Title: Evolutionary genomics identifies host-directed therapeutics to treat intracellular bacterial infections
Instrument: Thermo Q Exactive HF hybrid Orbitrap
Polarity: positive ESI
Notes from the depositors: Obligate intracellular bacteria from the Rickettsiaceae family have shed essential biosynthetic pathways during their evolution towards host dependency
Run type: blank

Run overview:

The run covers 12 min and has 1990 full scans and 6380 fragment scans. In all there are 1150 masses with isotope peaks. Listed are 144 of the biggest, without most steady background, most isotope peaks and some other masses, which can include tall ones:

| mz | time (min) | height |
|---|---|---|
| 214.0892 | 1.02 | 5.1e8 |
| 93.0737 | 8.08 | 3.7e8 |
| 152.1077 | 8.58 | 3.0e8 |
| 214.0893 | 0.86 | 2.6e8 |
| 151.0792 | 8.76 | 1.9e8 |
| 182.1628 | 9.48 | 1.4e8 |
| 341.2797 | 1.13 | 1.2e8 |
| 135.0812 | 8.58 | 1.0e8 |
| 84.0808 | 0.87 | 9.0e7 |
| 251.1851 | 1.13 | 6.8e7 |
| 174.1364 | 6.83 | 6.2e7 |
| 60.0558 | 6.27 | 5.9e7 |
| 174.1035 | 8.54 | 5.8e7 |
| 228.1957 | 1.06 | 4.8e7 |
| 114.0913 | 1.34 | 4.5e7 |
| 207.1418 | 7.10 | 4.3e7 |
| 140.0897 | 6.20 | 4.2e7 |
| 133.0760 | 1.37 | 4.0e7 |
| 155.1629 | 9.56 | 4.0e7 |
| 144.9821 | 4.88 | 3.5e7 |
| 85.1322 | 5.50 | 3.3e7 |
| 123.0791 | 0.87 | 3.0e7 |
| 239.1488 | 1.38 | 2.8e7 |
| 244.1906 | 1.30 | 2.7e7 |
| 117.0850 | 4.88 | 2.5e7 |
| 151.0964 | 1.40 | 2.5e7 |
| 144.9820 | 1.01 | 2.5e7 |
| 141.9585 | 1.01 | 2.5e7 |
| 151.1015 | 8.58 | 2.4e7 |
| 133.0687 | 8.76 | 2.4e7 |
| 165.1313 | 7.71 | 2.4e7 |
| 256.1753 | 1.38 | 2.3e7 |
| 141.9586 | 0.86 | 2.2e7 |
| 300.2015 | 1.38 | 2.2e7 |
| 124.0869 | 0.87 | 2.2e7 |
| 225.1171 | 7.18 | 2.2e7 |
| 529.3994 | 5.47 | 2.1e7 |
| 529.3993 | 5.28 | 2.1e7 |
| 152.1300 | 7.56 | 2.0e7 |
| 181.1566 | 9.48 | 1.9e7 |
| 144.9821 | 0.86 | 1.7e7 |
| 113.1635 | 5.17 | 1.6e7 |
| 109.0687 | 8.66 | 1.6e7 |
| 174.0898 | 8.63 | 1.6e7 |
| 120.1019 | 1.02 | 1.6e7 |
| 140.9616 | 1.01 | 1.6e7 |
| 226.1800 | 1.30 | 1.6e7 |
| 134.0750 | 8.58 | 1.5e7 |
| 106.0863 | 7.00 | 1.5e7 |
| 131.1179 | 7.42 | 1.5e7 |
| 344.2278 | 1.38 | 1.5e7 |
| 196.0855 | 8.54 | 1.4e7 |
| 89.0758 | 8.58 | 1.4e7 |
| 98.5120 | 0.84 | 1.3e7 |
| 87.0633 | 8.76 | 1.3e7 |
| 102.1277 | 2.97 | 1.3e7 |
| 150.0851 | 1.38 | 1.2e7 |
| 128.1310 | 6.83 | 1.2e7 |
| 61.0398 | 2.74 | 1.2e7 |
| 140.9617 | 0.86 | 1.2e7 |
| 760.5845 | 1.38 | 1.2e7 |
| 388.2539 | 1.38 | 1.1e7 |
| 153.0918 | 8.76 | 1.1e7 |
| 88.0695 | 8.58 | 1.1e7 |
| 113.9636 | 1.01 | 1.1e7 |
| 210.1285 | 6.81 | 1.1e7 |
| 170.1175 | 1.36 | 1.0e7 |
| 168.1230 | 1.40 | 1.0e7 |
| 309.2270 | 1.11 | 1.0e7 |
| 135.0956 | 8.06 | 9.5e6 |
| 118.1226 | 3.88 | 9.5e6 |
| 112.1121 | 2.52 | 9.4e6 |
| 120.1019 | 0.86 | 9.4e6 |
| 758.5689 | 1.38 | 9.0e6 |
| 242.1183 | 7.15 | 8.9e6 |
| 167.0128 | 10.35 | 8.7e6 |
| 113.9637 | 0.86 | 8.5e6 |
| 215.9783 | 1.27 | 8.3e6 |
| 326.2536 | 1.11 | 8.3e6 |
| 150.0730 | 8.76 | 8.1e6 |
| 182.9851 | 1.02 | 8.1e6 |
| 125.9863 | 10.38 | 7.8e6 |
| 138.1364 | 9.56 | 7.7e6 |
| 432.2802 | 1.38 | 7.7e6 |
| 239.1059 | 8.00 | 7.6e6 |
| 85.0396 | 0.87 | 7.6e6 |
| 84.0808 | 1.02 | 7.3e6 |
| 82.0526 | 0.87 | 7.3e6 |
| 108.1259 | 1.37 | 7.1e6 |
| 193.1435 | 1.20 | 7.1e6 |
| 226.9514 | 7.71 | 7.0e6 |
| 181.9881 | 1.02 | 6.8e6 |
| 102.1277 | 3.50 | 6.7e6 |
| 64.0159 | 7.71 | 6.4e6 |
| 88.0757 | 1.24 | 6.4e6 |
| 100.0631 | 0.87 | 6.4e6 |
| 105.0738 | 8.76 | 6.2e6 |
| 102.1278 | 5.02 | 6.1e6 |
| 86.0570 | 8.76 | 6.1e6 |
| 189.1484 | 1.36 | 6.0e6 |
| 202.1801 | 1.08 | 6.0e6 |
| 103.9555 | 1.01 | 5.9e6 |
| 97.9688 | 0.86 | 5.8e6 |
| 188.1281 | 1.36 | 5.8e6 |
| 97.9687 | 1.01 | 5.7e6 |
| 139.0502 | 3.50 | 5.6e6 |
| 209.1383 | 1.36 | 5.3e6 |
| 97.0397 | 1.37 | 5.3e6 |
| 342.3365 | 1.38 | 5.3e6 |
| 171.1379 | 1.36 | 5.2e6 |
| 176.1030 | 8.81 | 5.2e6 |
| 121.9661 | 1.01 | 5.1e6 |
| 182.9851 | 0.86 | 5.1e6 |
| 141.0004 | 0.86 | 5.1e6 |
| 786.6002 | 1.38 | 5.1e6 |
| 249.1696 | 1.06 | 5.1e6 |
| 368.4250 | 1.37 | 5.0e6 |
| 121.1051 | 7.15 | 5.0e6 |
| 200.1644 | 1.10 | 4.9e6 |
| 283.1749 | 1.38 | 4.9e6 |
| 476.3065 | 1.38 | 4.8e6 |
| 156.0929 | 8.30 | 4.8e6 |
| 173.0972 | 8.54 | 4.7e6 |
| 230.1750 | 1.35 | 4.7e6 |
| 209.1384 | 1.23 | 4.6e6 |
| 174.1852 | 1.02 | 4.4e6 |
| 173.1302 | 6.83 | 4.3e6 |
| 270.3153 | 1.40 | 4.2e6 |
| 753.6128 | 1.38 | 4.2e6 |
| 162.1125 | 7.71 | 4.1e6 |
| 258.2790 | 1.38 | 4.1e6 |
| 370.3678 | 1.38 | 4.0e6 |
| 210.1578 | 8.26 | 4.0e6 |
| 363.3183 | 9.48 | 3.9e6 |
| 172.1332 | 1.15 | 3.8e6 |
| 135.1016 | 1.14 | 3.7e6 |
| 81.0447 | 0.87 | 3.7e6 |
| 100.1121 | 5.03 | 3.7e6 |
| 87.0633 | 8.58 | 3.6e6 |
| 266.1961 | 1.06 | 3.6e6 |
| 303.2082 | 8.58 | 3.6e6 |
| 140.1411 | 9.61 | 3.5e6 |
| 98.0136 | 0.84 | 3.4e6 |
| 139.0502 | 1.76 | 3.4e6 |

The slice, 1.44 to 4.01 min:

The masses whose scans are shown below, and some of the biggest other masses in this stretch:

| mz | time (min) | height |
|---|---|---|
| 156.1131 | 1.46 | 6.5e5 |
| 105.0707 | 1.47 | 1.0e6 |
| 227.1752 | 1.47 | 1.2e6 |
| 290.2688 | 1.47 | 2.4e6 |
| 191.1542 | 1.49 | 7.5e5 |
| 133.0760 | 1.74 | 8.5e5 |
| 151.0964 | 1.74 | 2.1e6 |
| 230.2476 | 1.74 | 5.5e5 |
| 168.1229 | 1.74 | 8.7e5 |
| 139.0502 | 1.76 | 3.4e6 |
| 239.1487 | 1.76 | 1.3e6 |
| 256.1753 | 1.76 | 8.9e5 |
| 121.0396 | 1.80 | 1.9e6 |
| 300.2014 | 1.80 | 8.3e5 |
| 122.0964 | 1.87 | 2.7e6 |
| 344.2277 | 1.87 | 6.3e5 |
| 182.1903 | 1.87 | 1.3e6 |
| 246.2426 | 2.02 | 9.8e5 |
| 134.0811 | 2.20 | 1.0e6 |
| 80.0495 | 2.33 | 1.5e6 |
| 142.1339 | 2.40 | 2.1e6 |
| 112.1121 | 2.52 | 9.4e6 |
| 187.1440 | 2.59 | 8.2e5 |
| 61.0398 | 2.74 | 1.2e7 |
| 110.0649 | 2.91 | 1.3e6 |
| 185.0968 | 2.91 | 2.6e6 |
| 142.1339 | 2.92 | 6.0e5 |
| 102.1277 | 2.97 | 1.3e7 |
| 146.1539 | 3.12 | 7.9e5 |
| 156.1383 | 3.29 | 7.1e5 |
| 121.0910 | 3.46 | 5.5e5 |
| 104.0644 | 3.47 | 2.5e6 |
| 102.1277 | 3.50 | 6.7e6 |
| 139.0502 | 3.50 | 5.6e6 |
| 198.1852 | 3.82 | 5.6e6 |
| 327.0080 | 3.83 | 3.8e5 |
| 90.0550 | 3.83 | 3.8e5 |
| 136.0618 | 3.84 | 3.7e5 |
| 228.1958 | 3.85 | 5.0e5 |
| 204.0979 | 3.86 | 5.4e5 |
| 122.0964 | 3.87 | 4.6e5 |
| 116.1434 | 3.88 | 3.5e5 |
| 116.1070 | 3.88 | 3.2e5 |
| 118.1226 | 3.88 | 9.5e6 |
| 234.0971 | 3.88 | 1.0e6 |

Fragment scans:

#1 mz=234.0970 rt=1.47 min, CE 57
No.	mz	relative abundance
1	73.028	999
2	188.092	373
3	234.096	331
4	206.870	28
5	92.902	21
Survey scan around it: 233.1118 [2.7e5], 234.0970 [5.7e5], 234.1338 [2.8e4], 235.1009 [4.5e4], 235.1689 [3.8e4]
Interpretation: Composition C9H16NO6+; not identified further. Confidence 0.98.
Peak assignments:
m/z 234.096 precursor
m/z 188.092 C8H14NO4+ (CH2O2 lost)
m/z 73.028 C3H5O2+

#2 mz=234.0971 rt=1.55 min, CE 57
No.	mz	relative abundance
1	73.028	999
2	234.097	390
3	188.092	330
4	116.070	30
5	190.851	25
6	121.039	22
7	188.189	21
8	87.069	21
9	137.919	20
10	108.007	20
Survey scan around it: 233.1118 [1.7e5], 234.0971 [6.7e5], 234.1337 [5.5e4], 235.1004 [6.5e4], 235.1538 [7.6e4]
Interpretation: Composition C9H16NO6+; not identified further. Confidence 0.99. Likely class: Carboxylic acids and derivatives.
Ranked candidates for C9H15NO6 [M+H]+:
42% 2-[bis(2-formyloxyethyl)amino]ethyl formate, O=COCCN(CCOC=O)CCOC=O
5% 3-[bis(2-formyloxyethyl)amino]propanoic acid, O=COCCN(CCOC=O)CCC(=O)O
4% 3-[bis(2-carboxyethyl)amino]propanoic acid, O=C(O)CCN(CCC(=O)O)CCC(=O)O
49% other
Peak assignments:
m/z 234.097 precursor
m/z 188.092 C8H14NO4+ (CH2O2 lost)
m/z 73.028 C3H5O2+

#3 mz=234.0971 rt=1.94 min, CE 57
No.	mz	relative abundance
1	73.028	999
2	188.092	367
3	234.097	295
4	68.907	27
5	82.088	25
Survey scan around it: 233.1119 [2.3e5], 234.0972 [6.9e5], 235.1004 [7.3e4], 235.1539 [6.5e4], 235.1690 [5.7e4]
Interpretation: Composition C9H16NO6+; not identified further. Confidence 0.96.
Peak assignments:
m/z 234.097 precursor
m/z 188.092 C8H14NO4+ (CH2O2 lost)
m/z 73.028 C3H5O2+

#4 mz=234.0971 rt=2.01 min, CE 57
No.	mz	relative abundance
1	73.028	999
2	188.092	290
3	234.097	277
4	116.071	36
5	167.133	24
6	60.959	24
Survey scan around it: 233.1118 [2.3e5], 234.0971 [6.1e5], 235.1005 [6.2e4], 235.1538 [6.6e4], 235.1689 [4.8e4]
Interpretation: Composition C9H16NO6+; not identified further. Confidence 0.99. Likely class: Carboxylic acids and derivatives.
Ranked candidates for C9H15NO6 [M+H]+:
42% 2-[bis(2-formyloxyethyl)amino]ethyl formate, O=COCCN(CCOC=O)CCOC=O
5% 3-[bis(2-formyloxyethyl)amino]propanoic acid, O=COCCN(CCOC=O)CCC(=O)O
4% 3-[bis(2-carboxyethyl)amino]propanoic acid, O=C(O)CCN(CCC(=O)O)CCC(=O)O
49% other
Peak assignments:
m/z 234.097 precursor
m/z 188.092 C8H14NO4+ (CH2O2 lost)
m/z 73.028 C3H5O2+

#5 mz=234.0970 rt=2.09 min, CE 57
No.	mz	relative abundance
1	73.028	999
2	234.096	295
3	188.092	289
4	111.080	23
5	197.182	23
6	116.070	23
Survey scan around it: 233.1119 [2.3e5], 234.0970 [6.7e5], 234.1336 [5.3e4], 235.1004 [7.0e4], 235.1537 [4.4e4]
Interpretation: Composition C9H16NO6+; not identified further. Confidence 0.99. Likely class: Carboxylic acids and derivatives.
Ranked candidates for C9H15NO6 [M+H]+:
42% 2-[bis(2-formyloxyethyl)amino]ethyl formate, O=COCCN(CCOC=O)CCOC=O
5% 3-[bis(2-formyloxyethyl)amino]propanoic acid, O=COCCN(CCOC=O)CCC(=O)O
4% 3-[bis(2-carboxyethyl)amino]propanoic acid, O=C(O)CCN(CCC(=O)O)CCC(=O)O
49% other
Peak assignments:
m/z 234.096 precursor
m/z 188.092 C8H14NO4+ (CH2O2 lost)
m/z 73.028 C3H5O2+

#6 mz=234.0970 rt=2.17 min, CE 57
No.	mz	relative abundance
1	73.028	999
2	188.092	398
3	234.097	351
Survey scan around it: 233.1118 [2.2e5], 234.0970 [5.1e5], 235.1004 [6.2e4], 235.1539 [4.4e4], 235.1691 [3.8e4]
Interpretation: Composition C9H16NO6+; not identified further. Confidence 0.97.
Peak assignments:
m/z 234.097 precursor
m/z 188.092 C8H14NO4+ (CH2O2 lost)
m/z 73.028 C3H5O2+

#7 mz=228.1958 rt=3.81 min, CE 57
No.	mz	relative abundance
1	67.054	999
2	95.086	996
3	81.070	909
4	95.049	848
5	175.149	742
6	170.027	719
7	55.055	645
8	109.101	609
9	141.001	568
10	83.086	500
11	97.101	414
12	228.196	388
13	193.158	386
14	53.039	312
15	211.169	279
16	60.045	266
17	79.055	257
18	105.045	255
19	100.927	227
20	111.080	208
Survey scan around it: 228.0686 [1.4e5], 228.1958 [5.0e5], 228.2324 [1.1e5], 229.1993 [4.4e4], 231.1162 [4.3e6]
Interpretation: Composition C13H26NO2+; not identified further. Confidence 0.98.
Ranked candidates for C13H25NO2 [M+H]+:
25% 12-oxotridecanamide, CC(=O)CCCCCCCCCCC(N)=O
11% 13-oxotridecanamide, NC(=O)CCCCCCCCCCCC=O
4% 3-oxotridecanamide, CCCCCCCCCCC(=O)CC(N)=O
60% other
Peak assignments:
m/z 228.196 precursor
m/z 211.169 C13H23O2+ (NH3 lost)
m/z 193.158 C13H21O+ (H2O + NH3 lost)
m/z 175.149 C13H19+ (2 H2O + NH3 lost)
m/z 111.080 C7H11O+
m/z 109.101 C8H13+
m/z 97.101 C7H13+
m/z 95.086 C7H11+
m/z 95.049 C6H7O+
m/z 83.086 C6H11+
m/z 81.070 C6H9+
m/z 79.055 C6H7+
m/z 67.054 C5H7+
m/z 60.045 C2H6NO+
m/z 55.055 C4H7+
m/z 53.039 C4H5+

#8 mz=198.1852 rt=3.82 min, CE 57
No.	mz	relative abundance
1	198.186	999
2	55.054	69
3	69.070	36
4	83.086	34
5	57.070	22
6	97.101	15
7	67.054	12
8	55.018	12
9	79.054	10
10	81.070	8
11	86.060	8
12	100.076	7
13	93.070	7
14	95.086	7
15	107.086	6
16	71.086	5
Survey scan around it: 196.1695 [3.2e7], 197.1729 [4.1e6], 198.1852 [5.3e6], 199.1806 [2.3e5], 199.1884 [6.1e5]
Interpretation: Composition C12H24NO+; not identified further. Confidence 1.00.
Ranked candidates:
46% Azacyclotridecan-2-one, O=C1CCCCCCCCCCCN1 as [M+H]+
3% 5-aminododecanoic acid, CCCCCCCC(N)CCCC(=O)O as [M+H-H2O]+
51% other
Peak assignments:
m/z 198.186 precursor
m/z 107.086 C8H11+
m/z 100.076 C5H10NO+ (C7H14 lost)
m/z 97.101 C7H13+
m/z 95.086 C7H11+
m/z 93.070 C7H9+
m/z 86.060 C4H8NO+
m/z 83.086 C6H11+
m/z 81.070 C6H9+
m/z 79.054 C6H7+
m/z 71.086 C5H11+
m/z 69.070 C5H9+
m/z 67.054 C5H7+
m/z 57.070 C4H9+
m/z 55.054 C4H7+
m/z 55.018 C3H3O+

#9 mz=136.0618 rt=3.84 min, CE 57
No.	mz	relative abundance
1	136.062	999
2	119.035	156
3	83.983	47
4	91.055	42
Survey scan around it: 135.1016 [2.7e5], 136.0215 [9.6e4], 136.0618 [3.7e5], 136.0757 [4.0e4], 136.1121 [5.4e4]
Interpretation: Composition C5H6N5+; not identified further. Confidence 1.00.
Peak assignments:
m/z 136.062 precursor
m/z 119.035 C5H3N4+ (NH3 lost)

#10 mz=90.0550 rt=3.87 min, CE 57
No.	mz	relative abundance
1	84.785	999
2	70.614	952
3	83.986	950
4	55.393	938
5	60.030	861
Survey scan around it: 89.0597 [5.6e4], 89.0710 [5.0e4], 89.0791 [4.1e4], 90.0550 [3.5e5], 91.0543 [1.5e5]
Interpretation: Best ion formula, uncertain: C3H8NO2+. May be an in-source fragment. Much of the strong signal is not assigned to this ion.

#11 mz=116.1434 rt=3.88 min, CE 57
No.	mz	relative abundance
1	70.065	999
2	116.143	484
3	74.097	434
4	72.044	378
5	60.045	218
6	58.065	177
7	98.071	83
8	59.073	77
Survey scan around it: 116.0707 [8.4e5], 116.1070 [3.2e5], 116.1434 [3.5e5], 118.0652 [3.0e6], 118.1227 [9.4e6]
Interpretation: Best ion formula, uncertain: C7H18N+. The spectrum may be mixed.

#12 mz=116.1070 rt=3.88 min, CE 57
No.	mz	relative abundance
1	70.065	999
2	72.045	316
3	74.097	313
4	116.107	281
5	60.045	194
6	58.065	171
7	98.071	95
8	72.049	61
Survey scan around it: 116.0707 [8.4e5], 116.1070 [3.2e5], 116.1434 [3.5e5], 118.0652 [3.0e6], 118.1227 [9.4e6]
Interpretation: Composition C6H14NO+; not identified further. Confidence 0.99.
Peak assignments:
m/z 116.107 precursor
m/z 74.097 C4H12N+ (C2H2O lost)
m/z 72.045 C3H6NO+ (C3H8 lost)
m/z 70.065 C4H8N+ (C2H6O lost)
m/z 60.045 C2H6NO+ (C4H8 lost)
m/z 58.065 C3H8N+ (C3H6O lost)

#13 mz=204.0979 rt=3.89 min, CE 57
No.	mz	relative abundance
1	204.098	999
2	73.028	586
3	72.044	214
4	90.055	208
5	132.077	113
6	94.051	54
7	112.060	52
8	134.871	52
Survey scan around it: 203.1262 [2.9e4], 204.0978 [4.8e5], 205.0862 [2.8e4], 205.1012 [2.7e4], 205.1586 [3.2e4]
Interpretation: Best ion formula, uncertain: C7H14N3O4+. Confidence 0.82.
Peak assignments:
m/z 204.098 precursor
m/z 132.077 C4H10N3O2+ (C3H4O2 lost)
m/z 94.051 C2H8NO3+
m/z 90.055 C3H8NO2+
m/z 73.028 C3H5O2+
m/z 72.044 C3H6NO+

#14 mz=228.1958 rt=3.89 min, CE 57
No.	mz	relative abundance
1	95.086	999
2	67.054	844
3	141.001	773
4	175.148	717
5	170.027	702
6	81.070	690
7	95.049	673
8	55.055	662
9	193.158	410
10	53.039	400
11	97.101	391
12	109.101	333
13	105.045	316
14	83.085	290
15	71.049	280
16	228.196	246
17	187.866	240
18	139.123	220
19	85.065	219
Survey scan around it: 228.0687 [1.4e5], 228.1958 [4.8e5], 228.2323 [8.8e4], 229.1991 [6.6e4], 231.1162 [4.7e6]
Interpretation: Composition C13H26NO2+; not identified further. Confidence 1.00.
Peak assignments:
m/z 228.196 precursor
m/z 193.158 C13H21O+ (H2O + NH3 lost)
m/z 175.148 C13H19+ (2 H2O + NH3 lost)
m/z 109.101 C8H13+
m/z 97.101 C7H13+
m/z 95.086 C7H11+
m/z 95.049 C6H7O+
m/z 85.065 C5H9O+
m/z 83.085 C6H11+
m/z 81.070 C6H9+
m/z 71.049 C4H7O+
m/z 67.054 C5H7+
m/z 55.055 C4H7+
m/z 53.039 C4H5+

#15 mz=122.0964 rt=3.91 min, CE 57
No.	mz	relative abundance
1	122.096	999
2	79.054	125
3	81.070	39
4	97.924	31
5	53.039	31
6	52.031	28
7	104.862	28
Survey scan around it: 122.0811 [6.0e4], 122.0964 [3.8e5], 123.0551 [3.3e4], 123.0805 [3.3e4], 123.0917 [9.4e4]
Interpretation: Composition C8H12N+; not identified further. Confidence 0.98.
Peak assignments:
m/z 122.096 precursor
m/z 81.070 C6H9+ (C2H3N lost)
m/z 79.054 C6H7+ (C2H5N lost)
m/z 53.039 C4H5+ (C4H7N lost)

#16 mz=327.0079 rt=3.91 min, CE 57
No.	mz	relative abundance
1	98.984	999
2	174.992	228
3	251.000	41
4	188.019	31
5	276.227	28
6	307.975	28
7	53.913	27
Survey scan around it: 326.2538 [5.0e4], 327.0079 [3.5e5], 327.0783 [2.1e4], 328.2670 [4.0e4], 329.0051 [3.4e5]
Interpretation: Best ion formula, uncertain: C9H19Cl3O4P+. Confidence 0.80.
Ranked candidates for C9H18Cl3O4P [M+H]+:
38% Tris(2-chloropropyl) phosphate, CC(Cl)COP(=O)(OCC(C)Cl)OCC(C)Cl
17% Tris(1-chloro-2-propyl)phosphate, CC(CCl)OP(=O)(OC(C)CCl)OC(C)CCl
6% bis(1-chloropropan-2-yl) 2-chloropropyl phosphate, CC(Cl)COP(=O)(OC(C)CCl)OC(C)CCl
4% 1-chloropropan-2-yl bis(2-chloropropyl) phosphate, CC(Cl)COP(=O)(OCC(C)Cl)OC(C)CCl
4% Tris(3-chloropropyl) phosphate, O=P(OCCCCl)(OCCCCl)OCCCCl
31% other

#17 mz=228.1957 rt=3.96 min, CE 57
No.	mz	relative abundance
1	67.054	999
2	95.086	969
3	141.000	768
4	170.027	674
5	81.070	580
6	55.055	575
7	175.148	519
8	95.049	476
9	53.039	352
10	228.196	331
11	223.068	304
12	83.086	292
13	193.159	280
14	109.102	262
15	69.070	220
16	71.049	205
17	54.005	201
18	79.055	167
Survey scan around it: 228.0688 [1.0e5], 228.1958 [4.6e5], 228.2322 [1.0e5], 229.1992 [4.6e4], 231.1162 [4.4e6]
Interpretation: Composition C13H26NO2+; not identified further. Confidence 1.00.
Peak assignments:
m/z 228.196 precursor
m/z 193.159 C13H21O+ (H2O + NH3 lost)
m/z 175.148 C13H19+ (2 H2O + NH3 lost)
m/z 109.102 C8H13+
m/z 95.086 C7H11+
m/z 95.049 C6H7O+
m/z 83.086 C6H11+
m/z 81.070 C6H9+
m/z 79.055 C6H7+
m/z 71.049 C4H7O+
m/z 69.070 C5H9+
m/z 67.054 C5H7+
m/z 55.055 C4H7+
m/z 53.039 C4H5+

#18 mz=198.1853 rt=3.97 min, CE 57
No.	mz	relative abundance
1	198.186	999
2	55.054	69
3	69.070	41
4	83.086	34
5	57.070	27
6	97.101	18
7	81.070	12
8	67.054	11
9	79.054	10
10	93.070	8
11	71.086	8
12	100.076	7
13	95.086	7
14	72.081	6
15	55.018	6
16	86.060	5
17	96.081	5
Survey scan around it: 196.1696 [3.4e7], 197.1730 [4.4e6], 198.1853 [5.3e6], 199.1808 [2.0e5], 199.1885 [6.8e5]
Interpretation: Composition C12H24NO+; not identified further. Confidence 1.00.
Ranked candidates:
46% Azacyclotridecan-2-one, O=C1CCCCCCCCCCCN1 as [M+H]+
3% 5-aminododecanoic acid, CCCCCCCC(N)CCCC(=O)O as [M+H-H2O]+
51% other
Peak assignments:
m/z 198.186 precursor
m/z 100.076 C5H10NO+ (C7H14 lost)
m/z 97.101 C7H13+
m/z 96.081 C6H10N+
m/z 95.086 C7H11+
m/z 93.070 C7H9+
m/z 86.060 C4H8NO+
m/z 83.086 C6H11+
m/z 81.070 C6H9+
m/z 79.054 C6H7+
m/z 72.081 C4H10N+
m/z 71.086 C5H11+
m/z 69.070 C5H9+
m/z 67.054 C5H7+
m/z 57.070 C4H9+
m/z 55.054 C4H7+
m/z 55.018 C3H3O+

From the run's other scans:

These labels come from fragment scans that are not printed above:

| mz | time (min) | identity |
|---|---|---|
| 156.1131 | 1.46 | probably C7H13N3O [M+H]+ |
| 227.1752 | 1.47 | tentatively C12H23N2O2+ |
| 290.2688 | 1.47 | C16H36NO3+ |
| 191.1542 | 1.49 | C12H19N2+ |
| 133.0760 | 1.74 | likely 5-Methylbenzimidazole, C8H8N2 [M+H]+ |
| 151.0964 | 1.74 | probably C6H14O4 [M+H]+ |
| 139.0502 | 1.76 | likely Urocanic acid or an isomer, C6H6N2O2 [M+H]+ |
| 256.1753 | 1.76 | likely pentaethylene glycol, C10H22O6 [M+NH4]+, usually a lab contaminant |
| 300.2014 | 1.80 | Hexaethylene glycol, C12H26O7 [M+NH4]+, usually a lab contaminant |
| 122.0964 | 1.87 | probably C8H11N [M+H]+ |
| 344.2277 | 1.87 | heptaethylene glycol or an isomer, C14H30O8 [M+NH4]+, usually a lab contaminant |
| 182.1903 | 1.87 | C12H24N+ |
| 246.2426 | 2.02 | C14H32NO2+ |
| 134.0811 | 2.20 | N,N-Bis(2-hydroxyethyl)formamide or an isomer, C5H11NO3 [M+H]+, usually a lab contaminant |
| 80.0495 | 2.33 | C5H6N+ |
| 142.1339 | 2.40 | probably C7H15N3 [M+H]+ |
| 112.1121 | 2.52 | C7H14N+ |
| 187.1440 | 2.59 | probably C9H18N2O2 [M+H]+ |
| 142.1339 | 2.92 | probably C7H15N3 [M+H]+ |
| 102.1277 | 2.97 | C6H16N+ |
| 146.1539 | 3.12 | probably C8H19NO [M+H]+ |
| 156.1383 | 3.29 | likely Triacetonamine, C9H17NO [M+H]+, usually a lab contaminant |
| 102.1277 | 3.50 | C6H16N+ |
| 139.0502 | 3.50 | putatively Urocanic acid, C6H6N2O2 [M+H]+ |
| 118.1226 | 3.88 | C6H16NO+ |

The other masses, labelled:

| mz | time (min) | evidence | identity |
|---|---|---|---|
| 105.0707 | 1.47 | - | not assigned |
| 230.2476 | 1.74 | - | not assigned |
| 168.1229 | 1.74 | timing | probably [M+NH4]+ of the molecule that gives 151.0964 (C6H14O4) |
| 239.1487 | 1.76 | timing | probably [M+H]+ of the molecule that gives 256.1753 (likely pentaethylene glycol), usually a lab contaminant |
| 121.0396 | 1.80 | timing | probably [M+H-H2O]+ of the molecule that gives 139.0502 (likely Urocanic acid or an isomer) |
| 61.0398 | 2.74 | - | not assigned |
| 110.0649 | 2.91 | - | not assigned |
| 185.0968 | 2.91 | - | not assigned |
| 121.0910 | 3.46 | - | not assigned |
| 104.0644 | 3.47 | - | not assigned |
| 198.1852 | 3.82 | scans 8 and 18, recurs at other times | C12H24NO+ (perhaps background, or a peak's tail) |
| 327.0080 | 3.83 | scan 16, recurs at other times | tentatively C9H19Cl3O4P+ (perhaps background, or a peak's tail) |
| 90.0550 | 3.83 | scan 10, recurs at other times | tentatively C3H8NO2+ (the spectrum may be mixed) (perhaps background, or a peak's tail) |
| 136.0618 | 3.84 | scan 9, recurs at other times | C5H6N5+ (perhaps background, or a peak's tail) |
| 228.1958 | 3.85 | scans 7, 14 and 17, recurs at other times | C13H26NO2+ (perhaps background, or a peak's tail) |
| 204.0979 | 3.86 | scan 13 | tentatively C7H14N3O4+ |
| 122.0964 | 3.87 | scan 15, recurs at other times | C8H12N+ (perhaps background, or a peak's tail) |
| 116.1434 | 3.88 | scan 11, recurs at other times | tentatively C7H18N+ (the spectrum may be mixed) (perhaps background, or a peak's tail) |
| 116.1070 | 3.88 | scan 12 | C6H14NO+ |
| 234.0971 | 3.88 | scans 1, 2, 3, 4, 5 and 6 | C9H16NO6+ |

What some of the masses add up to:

- At 1.74 min, 2 masses probably come from one molecule, C6H14O4: 151.0964 [M+H]+ and 168.1229 [M+NH4]+.
- At 1.76 min, 2 masses probably come from one molecule, likely Urocanic acid or an isomer (C6H6N2O2): 139.0502 [M+H]+ and 121.0396 [M+H-H2O]+.
- At 1.76 min, 2 masses probably come from one molecule, likely pentaethylene glycol (C10H22O6), usually a lab contaminant: 256.1753 [M+NH4]+ and 239.1487 [M+H]+.